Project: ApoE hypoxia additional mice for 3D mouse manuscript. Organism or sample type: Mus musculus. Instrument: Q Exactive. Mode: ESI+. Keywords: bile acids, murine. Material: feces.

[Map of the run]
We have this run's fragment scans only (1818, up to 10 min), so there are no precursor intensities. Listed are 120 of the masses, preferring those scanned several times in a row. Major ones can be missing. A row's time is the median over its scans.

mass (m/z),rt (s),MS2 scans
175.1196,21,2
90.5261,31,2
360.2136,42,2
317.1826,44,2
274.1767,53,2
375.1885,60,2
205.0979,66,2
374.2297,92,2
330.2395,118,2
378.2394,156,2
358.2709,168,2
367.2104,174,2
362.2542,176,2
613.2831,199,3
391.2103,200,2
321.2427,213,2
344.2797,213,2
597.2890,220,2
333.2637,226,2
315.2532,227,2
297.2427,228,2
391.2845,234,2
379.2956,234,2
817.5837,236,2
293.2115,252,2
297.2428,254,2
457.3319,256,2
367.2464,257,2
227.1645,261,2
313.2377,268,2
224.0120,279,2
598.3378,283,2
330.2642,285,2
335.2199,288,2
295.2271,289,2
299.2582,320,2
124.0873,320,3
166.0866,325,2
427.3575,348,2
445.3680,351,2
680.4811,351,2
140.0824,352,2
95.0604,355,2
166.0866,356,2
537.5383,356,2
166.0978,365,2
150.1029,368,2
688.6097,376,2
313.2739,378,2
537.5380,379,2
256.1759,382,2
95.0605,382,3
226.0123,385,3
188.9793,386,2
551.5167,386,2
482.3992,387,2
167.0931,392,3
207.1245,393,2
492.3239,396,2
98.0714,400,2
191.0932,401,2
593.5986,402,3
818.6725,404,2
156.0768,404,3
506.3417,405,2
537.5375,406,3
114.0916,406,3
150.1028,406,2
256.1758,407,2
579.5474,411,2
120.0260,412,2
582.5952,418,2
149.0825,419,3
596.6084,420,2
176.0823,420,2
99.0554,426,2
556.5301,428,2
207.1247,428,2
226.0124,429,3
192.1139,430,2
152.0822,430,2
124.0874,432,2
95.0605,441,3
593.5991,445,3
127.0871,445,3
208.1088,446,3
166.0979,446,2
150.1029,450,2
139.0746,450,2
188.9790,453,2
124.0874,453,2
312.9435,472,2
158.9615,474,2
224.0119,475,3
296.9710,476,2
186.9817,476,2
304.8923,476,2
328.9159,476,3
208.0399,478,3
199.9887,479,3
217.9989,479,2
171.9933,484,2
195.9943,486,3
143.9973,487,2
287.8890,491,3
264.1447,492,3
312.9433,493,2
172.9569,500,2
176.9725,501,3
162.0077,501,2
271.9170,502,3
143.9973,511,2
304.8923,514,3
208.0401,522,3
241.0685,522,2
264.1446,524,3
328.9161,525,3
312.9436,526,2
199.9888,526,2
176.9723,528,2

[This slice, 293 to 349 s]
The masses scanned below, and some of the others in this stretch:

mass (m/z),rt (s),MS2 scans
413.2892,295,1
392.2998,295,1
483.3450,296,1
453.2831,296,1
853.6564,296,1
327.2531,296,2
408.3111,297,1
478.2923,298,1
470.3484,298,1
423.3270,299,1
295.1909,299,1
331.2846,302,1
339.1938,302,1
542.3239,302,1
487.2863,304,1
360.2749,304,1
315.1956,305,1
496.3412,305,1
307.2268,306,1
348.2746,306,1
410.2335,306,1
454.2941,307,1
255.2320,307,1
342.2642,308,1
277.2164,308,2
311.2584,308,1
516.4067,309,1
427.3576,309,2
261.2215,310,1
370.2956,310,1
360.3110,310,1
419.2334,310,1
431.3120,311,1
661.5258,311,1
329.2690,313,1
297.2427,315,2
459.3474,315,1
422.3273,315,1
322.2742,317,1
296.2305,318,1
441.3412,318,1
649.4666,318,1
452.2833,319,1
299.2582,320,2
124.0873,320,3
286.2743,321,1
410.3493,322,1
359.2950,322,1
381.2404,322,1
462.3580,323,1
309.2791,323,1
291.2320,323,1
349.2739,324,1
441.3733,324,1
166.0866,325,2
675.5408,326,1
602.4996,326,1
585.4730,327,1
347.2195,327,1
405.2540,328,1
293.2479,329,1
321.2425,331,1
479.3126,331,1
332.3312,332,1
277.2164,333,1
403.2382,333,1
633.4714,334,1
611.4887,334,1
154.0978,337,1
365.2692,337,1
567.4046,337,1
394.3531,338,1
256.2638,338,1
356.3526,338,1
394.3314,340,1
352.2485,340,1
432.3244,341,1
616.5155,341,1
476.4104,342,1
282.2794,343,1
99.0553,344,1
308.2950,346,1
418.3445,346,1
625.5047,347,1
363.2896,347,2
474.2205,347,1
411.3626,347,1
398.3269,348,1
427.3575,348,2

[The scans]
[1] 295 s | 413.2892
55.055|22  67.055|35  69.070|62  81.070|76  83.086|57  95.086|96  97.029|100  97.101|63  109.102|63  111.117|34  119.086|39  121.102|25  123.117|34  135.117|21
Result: Best ion formula, uncertain: C23H41O6+.
Peak formulas, by exact mass:
135.117 C10H15+
123.117 C9H15+
121.102 C9H13+
119.086 C9H11+
111.117 C8H15+
109.102 C8H13+
97.101 C7H13+
97.029 C5H5O2+
95.086 C7H11+
83.086 C6H11+
81.070 C6H9+
69.070 C5H9+
67.055 C5H7+
55.055 C4H7+

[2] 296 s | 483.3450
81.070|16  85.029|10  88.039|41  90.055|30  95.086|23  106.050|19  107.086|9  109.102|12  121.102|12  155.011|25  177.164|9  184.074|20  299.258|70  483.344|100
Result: By mass alone: 121.102 C9H13+, 109.102 C8H13+, 107.086 C8H11+, 106.050 C3H8NO3+, 95.086 C7H11+, 90.055 C3H8NO2+, 88.039 C3H6NO2+, 85.029 C4H5O2+, 81.070 C6H9+. Ranked ion formulas (unconfirmed): C26H47N2O6+, score 0.11.

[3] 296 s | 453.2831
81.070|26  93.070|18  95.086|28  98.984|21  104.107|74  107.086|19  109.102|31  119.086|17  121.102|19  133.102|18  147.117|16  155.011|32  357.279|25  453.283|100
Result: By mass alone: 147.117 C11H15+, 133.102 C10H13+, 121.102 C9H13+, 119.086 C9H11+, 109.102 C8H13+, 107.086 C8H11+, 104.107 C5H14NO+, 95.086 C7H11+, 93.070 C7H9+, 81.070 C6H9+. Commonly read as 104.107 (choline), though other structures fit.

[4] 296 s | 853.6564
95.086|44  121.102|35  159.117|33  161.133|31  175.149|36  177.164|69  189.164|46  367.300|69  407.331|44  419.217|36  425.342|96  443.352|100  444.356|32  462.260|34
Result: By mass alone: 161.133 C12H17+, 159.117 C12H15+, 121.102 C9H13+, 95.086 C7H11+.

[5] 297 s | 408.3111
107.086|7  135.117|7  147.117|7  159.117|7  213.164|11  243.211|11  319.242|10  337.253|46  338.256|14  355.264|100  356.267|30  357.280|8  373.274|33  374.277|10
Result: Tentatively 7alpha-hydroxy-3-oxo-5beta-cholan-24-oate, CC(CCC(=O)O)C1CCC2C3C(O)CC4CC(=O)CCC4(C)C3CCC12C or a related isomer (C24H38O4, [M+NH4]+). Class: Steroids and steroid derivatives.
Peak formulas, by exact mass:
373.274 C24H37O3+ (loss of H2O + NH3)
355.264 C24H35O2+ (loss of 2 H2O + NH3)
337.253 C24H33O+
319.242 C24H31+
243.211 C18H27+ (loss of C6H15NO4)
213.164 C16H21+
159.117 C12H15+
147.117 C11H15+
135.117 C10H15+
107.086 C8H11+

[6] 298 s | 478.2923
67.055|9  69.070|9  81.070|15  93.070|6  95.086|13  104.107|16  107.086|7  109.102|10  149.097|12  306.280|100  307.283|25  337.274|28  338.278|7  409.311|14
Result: Tentatively GP-NAE 18:2, CCCCCC=CCC=CCCCCCCCC(=O)NCCOP(=O)(O)OCC(O)CO or a related isomer (C23H44NO7P, [M+H]+).
Peak formulas, by exact mass:
337.274 C21H37O3+ (loss of C2H8NO4P)
306.280 C20H36NO+ (loss of C3H9O6P)
149.097 C10H13O+
109.102 C8H13+
107.086 C8H11+
104.107 C5H14NO+
95.086 C7H11+
93.070 C7H9+
81.070 C6H9+
69.070 C5H9+
67.055 C5H7+

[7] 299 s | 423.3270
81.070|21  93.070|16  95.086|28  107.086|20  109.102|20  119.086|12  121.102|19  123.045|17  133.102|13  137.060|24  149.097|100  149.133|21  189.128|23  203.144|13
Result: Best ion formula, uncertain: C29H43O2+.
Peak formulas, by exact mass:
203.144 C14H19O+
189.128 C13H17O+
149.133 C11H17+
149.097 C10H13O+
137.060 C8H9O2+
133.102 C10H13+
123.045 C7H7O2+
121.102 C9H13+
119.086 C9H11+
109.102 C8H13+
107.086 C8H11+
95.086 C7H11+
93.070 C7H9+
81.070 C6H9+

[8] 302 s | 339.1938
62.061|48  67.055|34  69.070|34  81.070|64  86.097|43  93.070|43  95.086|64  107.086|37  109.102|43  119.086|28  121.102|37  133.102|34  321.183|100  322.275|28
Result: Neutral losses: H2O to 321.183. By mass alone: 133.102 C10H13+, 121.102 C9H13+, 119.086 C9H11+, 109.102 C8H13+, 107.086 C8H11+, 95.086 C7H11+, 93.070 C7H9+, 86.097 C5H12N+, 81.070 C6H9+, 69.070 C5H9+, 67.055 C5H7+, 62.061 C2H8NO+. Commonly read as 86.097 (leucine or isoleucine immonium), though other structures fit.

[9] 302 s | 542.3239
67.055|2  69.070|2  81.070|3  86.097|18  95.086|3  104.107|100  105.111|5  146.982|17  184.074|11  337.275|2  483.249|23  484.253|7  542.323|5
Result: Likely formula C26H50NO7P ([M+Na]+, ion C26H50NNaO7P+).
Peak formulas, by exact mass:
542.323 C26H50NNaO7P+ (precursor)
483.249 C23H41NaO7P+ (loss of C3H9N)
146.982 C2H5NaO4P+
104.107 C5H14NO+
86.097 C5H12N+

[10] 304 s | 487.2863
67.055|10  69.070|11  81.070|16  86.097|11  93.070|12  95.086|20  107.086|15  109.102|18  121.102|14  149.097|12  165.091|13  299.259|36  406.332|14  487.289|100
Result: By mass alone: 149.097 C10H13O+, 121.102 C9H13+, 109.102 C8H13+, 107.086 C8H11+, 95.086 C7H11+, 93.070 C7H9+, 86.097 C5H12N+, 81.070 C6H9+, 69.070 C5H9+, 67.055 C5H7+. Commonly read as 86.097 (leucine or isoleucine immonium), though other structures fit.

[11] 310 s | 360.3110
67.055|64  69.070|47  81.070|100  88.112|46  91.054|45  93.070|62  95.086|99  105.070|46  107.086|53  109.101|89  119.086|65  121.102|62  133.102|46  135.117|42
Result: Best ion formula, uncertain: C20H42NO4+.
Peak formulas, by exact mass:
135.117 C10H15+
133.102 C10H13+
121.102 C9H13+
119.086 C9H11+
109.101 C8H13+
107.086 C8H11+
105.070 C8H9+
95.086 C7H11+
93.070 C7H9+
91.054 C7H7+
81.070 C6H9+
69.070 C5H9+
67.055 C5H7+

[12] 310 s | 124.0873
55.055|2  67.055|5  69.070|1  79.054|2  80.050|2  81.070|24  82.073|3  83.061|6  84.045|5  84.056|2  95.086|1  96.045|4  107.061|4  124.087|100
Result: Likely formula C6H9N3 ([M+H]+, ion C6H10N3+).

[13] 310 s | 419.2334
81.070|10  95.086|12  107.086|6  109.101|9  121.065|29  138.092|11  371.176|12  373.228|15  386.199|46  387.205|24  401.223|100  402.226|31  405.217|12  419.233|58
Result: Best ion formula, uncertain: C26H31N2O3+.
Peak formulas, by exact mass:
419.233 C26H31N2O3+ (precursor)
405.217 C25H29N2O3+ (loss of CH2)
401.223 C26H29N2O2+ (loss of H2O)
386.199 C25H26N2O2+•
373.228 C25H29N2O+ (loss of CH2O2)
371.176 C24H23N2O2+
138.092 C8H12NO+
121.065 C8H9O+
109.101 C8H13+
107.086 C8H11+
95.086 C7H11+
81.070 C6H9+

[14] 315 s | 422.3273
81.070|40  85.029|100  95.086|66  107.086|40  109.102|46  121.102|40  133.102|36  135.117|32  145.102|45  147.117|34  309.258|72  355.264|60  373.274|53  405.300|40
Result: Composition C25H44NO4+; not identified further.
Peak formulas, by exact mass:
405.300 C25H41O4+ (loss of NH3)
373.274 C24H37O3+
355.264 C24H35O2+
309.258 C23H33+
147.117 C11H15+
145.102 C11H13+
135.117 C10H15+
133.102 C10H13+
121.102 C9H13+
109.102 C8H13+
107.086 C8H11+
95.086 C7H11+
85.029 C4H5O2+
81.070 C6H9+

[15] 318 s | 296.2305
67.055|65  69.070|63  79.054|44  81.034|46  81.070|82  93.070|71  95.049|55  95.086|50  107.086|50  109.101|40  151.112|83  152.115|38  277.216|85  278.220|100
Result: Likely formula C18H30O3 ([M+H]+, ion C18H31O3+). The selected precursor is its M+1 isotope peak.

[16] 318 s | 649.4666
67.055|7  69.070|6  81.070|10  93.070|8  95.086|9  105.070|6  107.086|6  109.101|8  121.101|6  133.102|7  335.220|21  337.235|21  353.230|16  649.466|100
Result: By mass alone: 133.102 C10H13+, 121.101 C9H13+, 109.101 C8H13+, 107.086 C8H11+, 105.070 C8H9+, 95.086 C7H11+, 93.070 C7H9+, 81.070 C6H9+, 69.070 C5H9+, 67.055 C5H7+.

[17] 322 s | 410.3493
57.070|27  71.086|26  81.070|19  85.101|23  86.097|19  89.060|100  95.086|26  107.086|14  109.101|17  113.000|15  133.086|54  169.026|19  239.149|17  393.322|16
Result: By mass alone: 133.086 C6H13O3+, 109.101 C8H13+, 107.086 C8H11+, 95.086 C7H11+, 89.060 C4H9O2+, 86.097 C5H12N+, 85.101 C6H13+, 81.070 C6H9+, 71.086 C5H11+, 57.070 C4H9+. Commonly read as 133.086 (polyethylene glycol unit), 89.060 (polyethylene glycol unit), 86.097 (leucine or isoleucine immonium), though other structures fit.

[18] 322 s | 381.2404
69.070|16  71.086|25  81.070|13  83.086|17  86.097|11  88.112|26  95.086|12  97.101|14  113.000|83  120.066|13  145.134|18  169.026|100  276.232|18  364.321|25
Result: By mass alone: 145.134 C7H17N2O+, 120.066 C4H10NO3+, 97.101 C7H13+, 95.086 C7H11+, 88.112 C5H14N+, 86.097 C5H12N+, 83.086 C6H11+, 81.070 C6H9+, 71.086 C5H11+, 69.070 C5H9+.

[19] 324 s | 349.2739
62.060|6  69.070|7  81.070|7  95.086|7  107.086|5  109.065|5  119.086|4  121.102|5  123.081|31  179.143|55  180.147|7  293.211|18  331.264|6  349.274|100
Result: Tentatively 12,15-Epoxy-13,14-dimethyleicosa-10,12,14-trienoic acid, CCCCCc1oc(C=CCCCCCCCCC(=O)O)c(C)c1C or a related isomer (C22H36O3, [M+H]+).
Peak formulas, by exact mass:
349.274 C22H37O3+ (precursor)
331.264 C22H35O2+ (loss of H2O)
293.211 C18H29O3+ (loss of C4H8)
179.143 C12H19O+ (loss of C10H18O2)
123.081 C8H11O+
121.102 C9H13+
119.086 C9H11+
109.065 C7H9O+
107.086 C8H11+
95.086 C7H11+
81.070 C6H9+
69.070 C5H9+

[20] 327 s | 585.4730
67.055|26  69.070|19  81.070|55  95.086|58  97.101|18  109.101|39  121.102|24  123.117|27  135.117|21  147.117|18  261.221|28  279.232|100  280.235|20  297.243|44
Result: Best ion formula, uncertain: C34H65O7+.
Peak formulas, by exact mass:
297.243 C18H33O3+
279.232 C18H31O2+
261.221 C18H29O+
147.117 C11H15+
135.117 C10H15+
123.117 C9H15+
121.102 C9H13+
109.101 C8H13+
97.101 C7H13+
95.086 C7H11+
81.070 C6H9+
69.070 C5H9+
67.055 C5H7+

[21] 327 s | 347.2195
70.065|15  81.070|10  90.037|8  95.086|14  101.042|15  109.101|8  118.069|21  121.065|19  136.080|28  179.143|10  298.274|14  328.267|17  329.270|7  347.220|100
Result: By mass alone: 121.065 C8H9O+, 109.101 C8H13+, 95.086 C7H11+, 81.070 C6H9+, 70.065 C4H8N+. Commonly read as 70.065 (proline immonium), though other structures fit.

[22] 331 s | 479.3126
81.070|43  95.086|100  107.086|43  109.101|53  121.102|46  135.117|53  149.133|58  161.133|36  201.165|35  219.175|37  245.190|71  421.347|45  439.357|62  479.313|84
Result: By mass alone: 161.133 C12H17+, 149.133 C11H17+, 135.117 C10H15+, 121.102 C9H13+, 109.101 C8H13+, 107.086 C8H11+, 95.086 C7H11+, 81.070 C6H9+.

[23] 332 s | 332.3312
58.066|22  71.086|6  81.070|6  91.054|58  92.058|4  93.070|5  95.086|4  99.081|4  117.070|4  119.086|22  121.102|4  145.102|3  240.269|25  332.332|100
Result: [M]+ of C23H42N; probably Benzyl-dimethyl-tetradecylammonium, CCCCCCCCCCCCCC[N+](C)(C)Cc1ccccc1 or a near isomer.
Peak formulas, by exact mass:
332.332 C23H42N+ (precursor)
240.269 C16H34N+ (loss of C7H8)
145.102 C11H13+
121.102 C9H13+
119.086 C9H11+
117.070 C9H9+
95.086 C7H11+
93.070 C7H9+
91.054 C7H7+
81.070 C6H9+
71.086 C5H11+
58.066 C3H8N+

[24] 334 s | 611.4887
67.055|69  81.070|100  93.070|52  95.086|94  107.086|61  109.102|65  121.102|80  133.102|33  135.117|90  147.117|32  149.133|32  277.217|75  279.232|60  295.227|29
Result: Best ion formula, uncertain: C36H67O7+.
Structure candidates for C36H68O8 [M+H-H2O]+, most likely first:
CCCCCC=CCC(O)C(O)CCCCCCCC(=O)OC(CCCCCCCC(=O)O)C(O)CCCCCCCCO (in silico): 7%
CCCCCC=CCC(O)C(O)CCCCCCCC(=O)OC(CCCCCCCC(=O)O)C(O)CC(O)CCCCCC (in silico): 6%
other: 87%
Peak formulas, by exact mass:
295.227 C18H31O3+
279.232 C18H31O2+
277.217 C18H29O2+
149.133 C11H17+
147.117 C11H15+
135.117 C10H15+
133.102 C10H13+
121.102 C9H13+
109.102 C8H13+
107.086 C8H11+
95.086 C7H11+
93.070 C7H9+
81.070 C6H9+
67.055 C5H7+

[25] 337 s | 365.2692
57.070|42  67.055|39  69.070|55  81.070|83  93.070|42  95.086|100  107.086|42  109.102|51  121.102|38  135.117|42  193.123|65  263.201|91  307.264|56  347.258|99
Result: Neutral losses: H2O to 347.258. By mass alone: 135.117 C10H15+, 121.102 C9H13+, 109.102 C8H13+, 107.086 C8H11+, 95.086 C7H11+, 93.070 C7H9+, 81.070 C6H9+, 69.070 C5H9+, 67.055 C5H7+, 57.070 C4H9+.

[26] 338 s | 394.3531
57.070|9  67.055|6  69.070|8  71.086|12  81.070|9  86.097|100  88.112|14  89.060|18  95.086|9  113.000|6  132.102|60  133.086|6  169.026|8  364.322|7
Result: Composition C21H48NO5+; not identified further. A better scan would help confirm this.
Peak formulas, by exact mass:
95.086 C7H11+
81.070 C6H9+
71.086 C5H11+
69.070 C5H9+
67.055 C5H7+
57.070 C4H9+

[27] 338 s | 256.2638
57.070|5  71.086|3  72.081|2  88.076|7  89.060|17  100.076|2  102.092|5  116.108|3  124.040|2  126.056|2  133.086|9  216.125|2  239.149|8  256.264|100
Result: Composition C16H34NO+; not identified further.

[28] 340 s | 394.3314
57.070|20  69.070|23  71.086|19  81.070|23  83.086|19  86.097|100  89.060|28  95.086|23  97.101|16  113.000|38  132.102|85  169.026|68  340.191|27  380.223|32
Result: Tentatively the lipid FA 18:2 amide of leucine (C24H43NO3, [M+H]+).
Peak formulas, by exact mass:
132.102 C6H14NO2+
97.101 C7H13+
95.086 C7H11+
86.097 C5H12N+
83.086 C6H11+
81.070 C6H9+
71.086 C5H11+
69.070 C5H9+
57.070 C4H9+

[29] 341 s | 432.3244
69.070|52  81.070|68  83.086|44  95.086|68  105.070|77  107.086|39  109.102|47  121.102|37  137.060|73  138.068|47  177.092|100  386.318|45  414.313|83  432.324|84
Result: Neutral losses: H2O to 414.313, CH2O2 to 386.318. Ranked ion formulas (unconfirmed): C25H42N3O3+, score 0.62. If right, neutral C25H41N3O3, [M+H]+. Assuming C25H42N3O3+: fragments: 414.313 C25H40N3O2+, 386.318 C24H40N3O+, 177.092 C11H13O2+, 137.060 C8H9O2+, 121.102 C9H13+, 109.102 C8H13+, 107.086 C8H11+, 105.070 C8H9+, 95.086 C7H11+, 83.086 C6H11+, 81.070 C6H9+, 69.070 C5H9+.

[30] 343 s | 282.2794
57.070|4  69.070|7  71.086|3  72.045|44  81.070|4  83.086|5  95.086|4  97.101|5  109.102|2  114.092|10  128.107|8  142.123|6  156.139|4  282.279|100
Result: Tentatively the lipid FA 16:1 amide of dimethylamine (C18H35NO, [M+H]+).
Peak formulas, by exact mass:
282.279 C18H36NO+ (precursor)
156.139 C9H18NO+ (loss of C9H18)
142.123 C8H16NO+ (loss of C10H20)
128.107 C7H14NO+ (loss of C11H22)
114.092 C6H12NO+ (loss of C12H24)
109.102 C8H13+ (loss of C10H23NO)
97.101 C7H13+ (loss of C11H23NO)
95.086 C7H11+ (loss of C11H25NO)
83.086 C6H11+ (loss of C12H25NO)
81.070 C6H9+
72.045 C3H6NO+
71.086 C5H11+
69.070 C5H9+
57.070 C4H9+

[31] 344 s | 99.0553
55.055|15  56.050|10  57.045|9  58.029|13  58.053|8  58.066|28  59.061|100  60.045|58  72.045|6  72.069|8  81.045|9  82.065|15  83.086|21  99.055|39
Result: Likely formula C4H6N2O ([M+H]+, ion C4H7N2O+).
Peak formulas, by exact mass:
99.055 C4H7N2O+ (precursor)
81.045 C4H5N2+ (loss of H2O)
72.045 C3H6NO+ (loss of HCN)
60.045 C2H6NO+ (loss of C2HN)
58.029 C2H4NO+ (loss of C2H3N)
57.045 C2H5N2+ (loss of C2H2O)
56.050 C3H6N+ (loss of HNCO)

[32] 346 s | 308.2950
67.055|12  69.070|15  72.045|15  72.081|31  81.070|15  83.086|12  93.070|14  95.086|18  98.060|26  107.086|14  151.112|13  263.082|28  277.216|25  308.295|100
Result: Best ion formula, uncertain: C20H38NO+.
Peak formulas, by exact mass:
308.295 C20H38NO+ (precursor)
151.112 C10H15O+ (loss of C10H23N)
107.086 C8H11+
98.060 C5H8NO+
95.086 C7H11+
93.070 C7H9+
83.086 C6H11+
81.070 C6H9+
72.081 C4H10N+
72.045 C3H6NO+
69.070 C5H9+
67.055 C5H7+

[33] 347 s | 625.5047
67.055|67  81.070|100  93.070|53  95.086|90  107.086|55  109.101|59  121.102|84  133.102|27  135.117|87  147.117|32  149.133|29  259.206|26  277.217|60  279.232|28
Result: Ranked ion formulas (unconfirmed): C37H69O7+, score 0.87. If right, neutral C37H68O7, [M+H]+. Assuming C37H69O7+: fragment formulas: 279.232 C18H31O2+, 277.217 C18H29O2+, 259.206 C18H27O+, 149.133 C11H17+, 147.117 C11H15+, 135.117 C10H15+, 133.102 C10H13+, 121.102 C9H13+, 109.101 C8H13+, 107.086 C8H11+, 95.086 C7H11+, 93.070 C7H9+, 81.070 C6H9+, 67.055 C5H7+.

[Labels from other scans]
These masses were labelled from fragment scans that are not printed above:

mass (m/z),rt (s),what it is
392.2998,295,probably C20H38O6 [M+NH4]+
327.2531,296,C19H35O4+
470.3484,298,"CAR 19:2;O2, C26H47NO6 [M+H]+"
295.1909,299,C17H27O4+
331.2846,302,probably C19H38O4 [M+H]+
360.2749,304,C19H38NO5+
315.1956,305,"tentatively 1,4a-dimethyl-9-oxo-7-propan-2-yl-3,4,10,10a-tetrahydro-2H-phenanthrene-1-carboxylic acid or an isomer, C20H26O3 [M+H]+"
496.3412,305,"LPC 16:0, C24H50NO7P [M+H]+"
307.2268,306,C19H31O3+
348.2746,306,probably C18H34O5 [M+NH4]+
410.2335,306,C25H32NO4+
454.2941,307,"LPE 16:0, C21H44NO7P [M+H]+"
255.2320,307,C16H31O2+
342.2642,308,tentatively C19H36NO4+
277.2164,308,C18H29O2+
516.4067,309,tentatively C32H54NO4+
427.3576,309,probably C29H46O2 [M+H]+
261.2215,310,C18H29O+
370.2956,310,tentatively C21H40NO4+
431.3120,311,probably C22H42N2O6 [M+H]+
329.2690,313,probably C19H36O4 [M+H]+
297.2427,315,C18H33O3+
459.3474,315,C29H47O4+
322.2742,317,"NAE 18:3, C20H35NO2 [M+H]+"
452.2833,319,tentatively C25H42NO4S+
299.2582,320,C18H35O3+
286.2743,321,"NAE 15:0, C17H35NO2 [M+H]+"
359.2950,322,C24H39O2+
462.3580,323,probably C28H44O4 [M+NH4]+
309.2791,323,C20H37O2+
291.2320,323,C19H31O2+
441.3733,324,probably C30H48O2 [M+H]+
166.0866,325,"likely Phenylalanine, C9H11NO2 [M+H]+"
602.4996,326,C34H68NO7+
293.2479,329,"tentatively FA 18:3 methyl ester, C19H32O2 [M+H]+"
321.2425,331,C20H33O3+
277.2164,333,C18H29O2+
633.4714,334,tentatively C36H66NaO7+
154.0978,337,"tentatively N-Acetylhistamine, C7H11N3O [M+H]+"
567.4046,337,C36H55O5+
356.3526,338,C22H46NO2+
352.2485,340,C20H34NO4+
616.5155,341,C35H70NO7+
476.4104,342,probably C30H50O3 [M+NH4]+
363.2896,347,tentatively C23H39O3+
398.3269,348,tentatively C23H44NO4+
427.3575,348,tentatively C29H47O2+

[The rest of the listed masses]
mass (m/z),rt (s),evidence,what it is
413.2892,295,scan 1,tentatively C23H41O6+
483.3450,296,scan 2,unassigned
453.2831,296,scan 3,unassigned
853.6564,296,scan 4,unassigned
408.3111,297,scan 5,"tentatively 7alpha-hydroxy-3-oxo-5beta-cholan-24-oate or an isomer, C24H38O4 [M+NH4]+"
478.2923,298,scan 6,"tentatively GP-NAE 18:2 or an isomer, C23H44NO7P [M+H]+"
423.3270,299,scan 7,tentatively C29H43O2+
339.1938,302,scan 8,unassigned
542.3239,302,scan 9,probably C26H50NO7P [M+Na]+
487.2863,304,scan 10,unassigned
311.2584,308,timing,probably [M+H-H2O]+ of the molecule that gives 329.2690 (C19H36O4)
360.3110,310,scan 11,tentatively C20H42NO4+
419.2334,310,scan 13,tentatively C26H31N2O3+
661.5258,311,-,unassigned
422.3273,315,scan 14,C25H44NO4+
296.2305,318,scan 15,perhaps an isotope peak of C18H31O3+
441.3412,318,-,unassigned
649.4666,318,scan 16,unassigned
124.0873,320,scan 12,probably C6H9N3 [M+H]+
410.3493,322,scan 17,unassigned
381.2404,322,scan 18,unassigned
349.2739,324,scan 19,"tentatively 12,15-Epoxy-13,14-dimethyleicosa-10,12,14-trienoic acid or an isomer, C22H36O3 [M+H]+"
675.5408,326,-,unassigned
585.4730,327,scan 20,tentatively C34H65O7+
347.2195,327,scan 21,unassigned
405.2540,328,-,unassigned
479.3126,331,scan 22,unassigned
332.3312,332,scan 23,"likely Benzyl-dimethyl-tetradecylammonium or an isomer, C23H42N [M]+, usually a lab contaminant"
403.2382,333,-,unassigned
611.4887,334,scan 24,tentatively C36H67O7+
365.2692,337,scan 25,unassigned
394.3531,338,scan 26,probably C21H48NO5+
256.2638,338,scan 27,probably C16H34NO+
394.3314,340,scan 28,"tentatively FA 18:2 amide of leucine, C24H43NO3 [M+H]+"
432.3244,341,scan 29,unassigned
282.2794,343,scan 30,"tentatively FA 16:1 amide of dimethylamine, C18H35NO [M+H]+"
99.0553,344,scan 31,probably C4H6N2O [M+H]+
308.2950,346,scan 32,tentatively C20H38NO+
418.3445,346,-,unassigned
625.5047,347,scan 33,unassigned
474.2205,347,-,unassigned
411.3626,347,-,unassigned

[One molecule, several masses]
- At 313 s, 2 masses probably come from one molecule, C19H36O4: 329.2690 [M+H]+ and 311.2584 [M+H-H2O]+.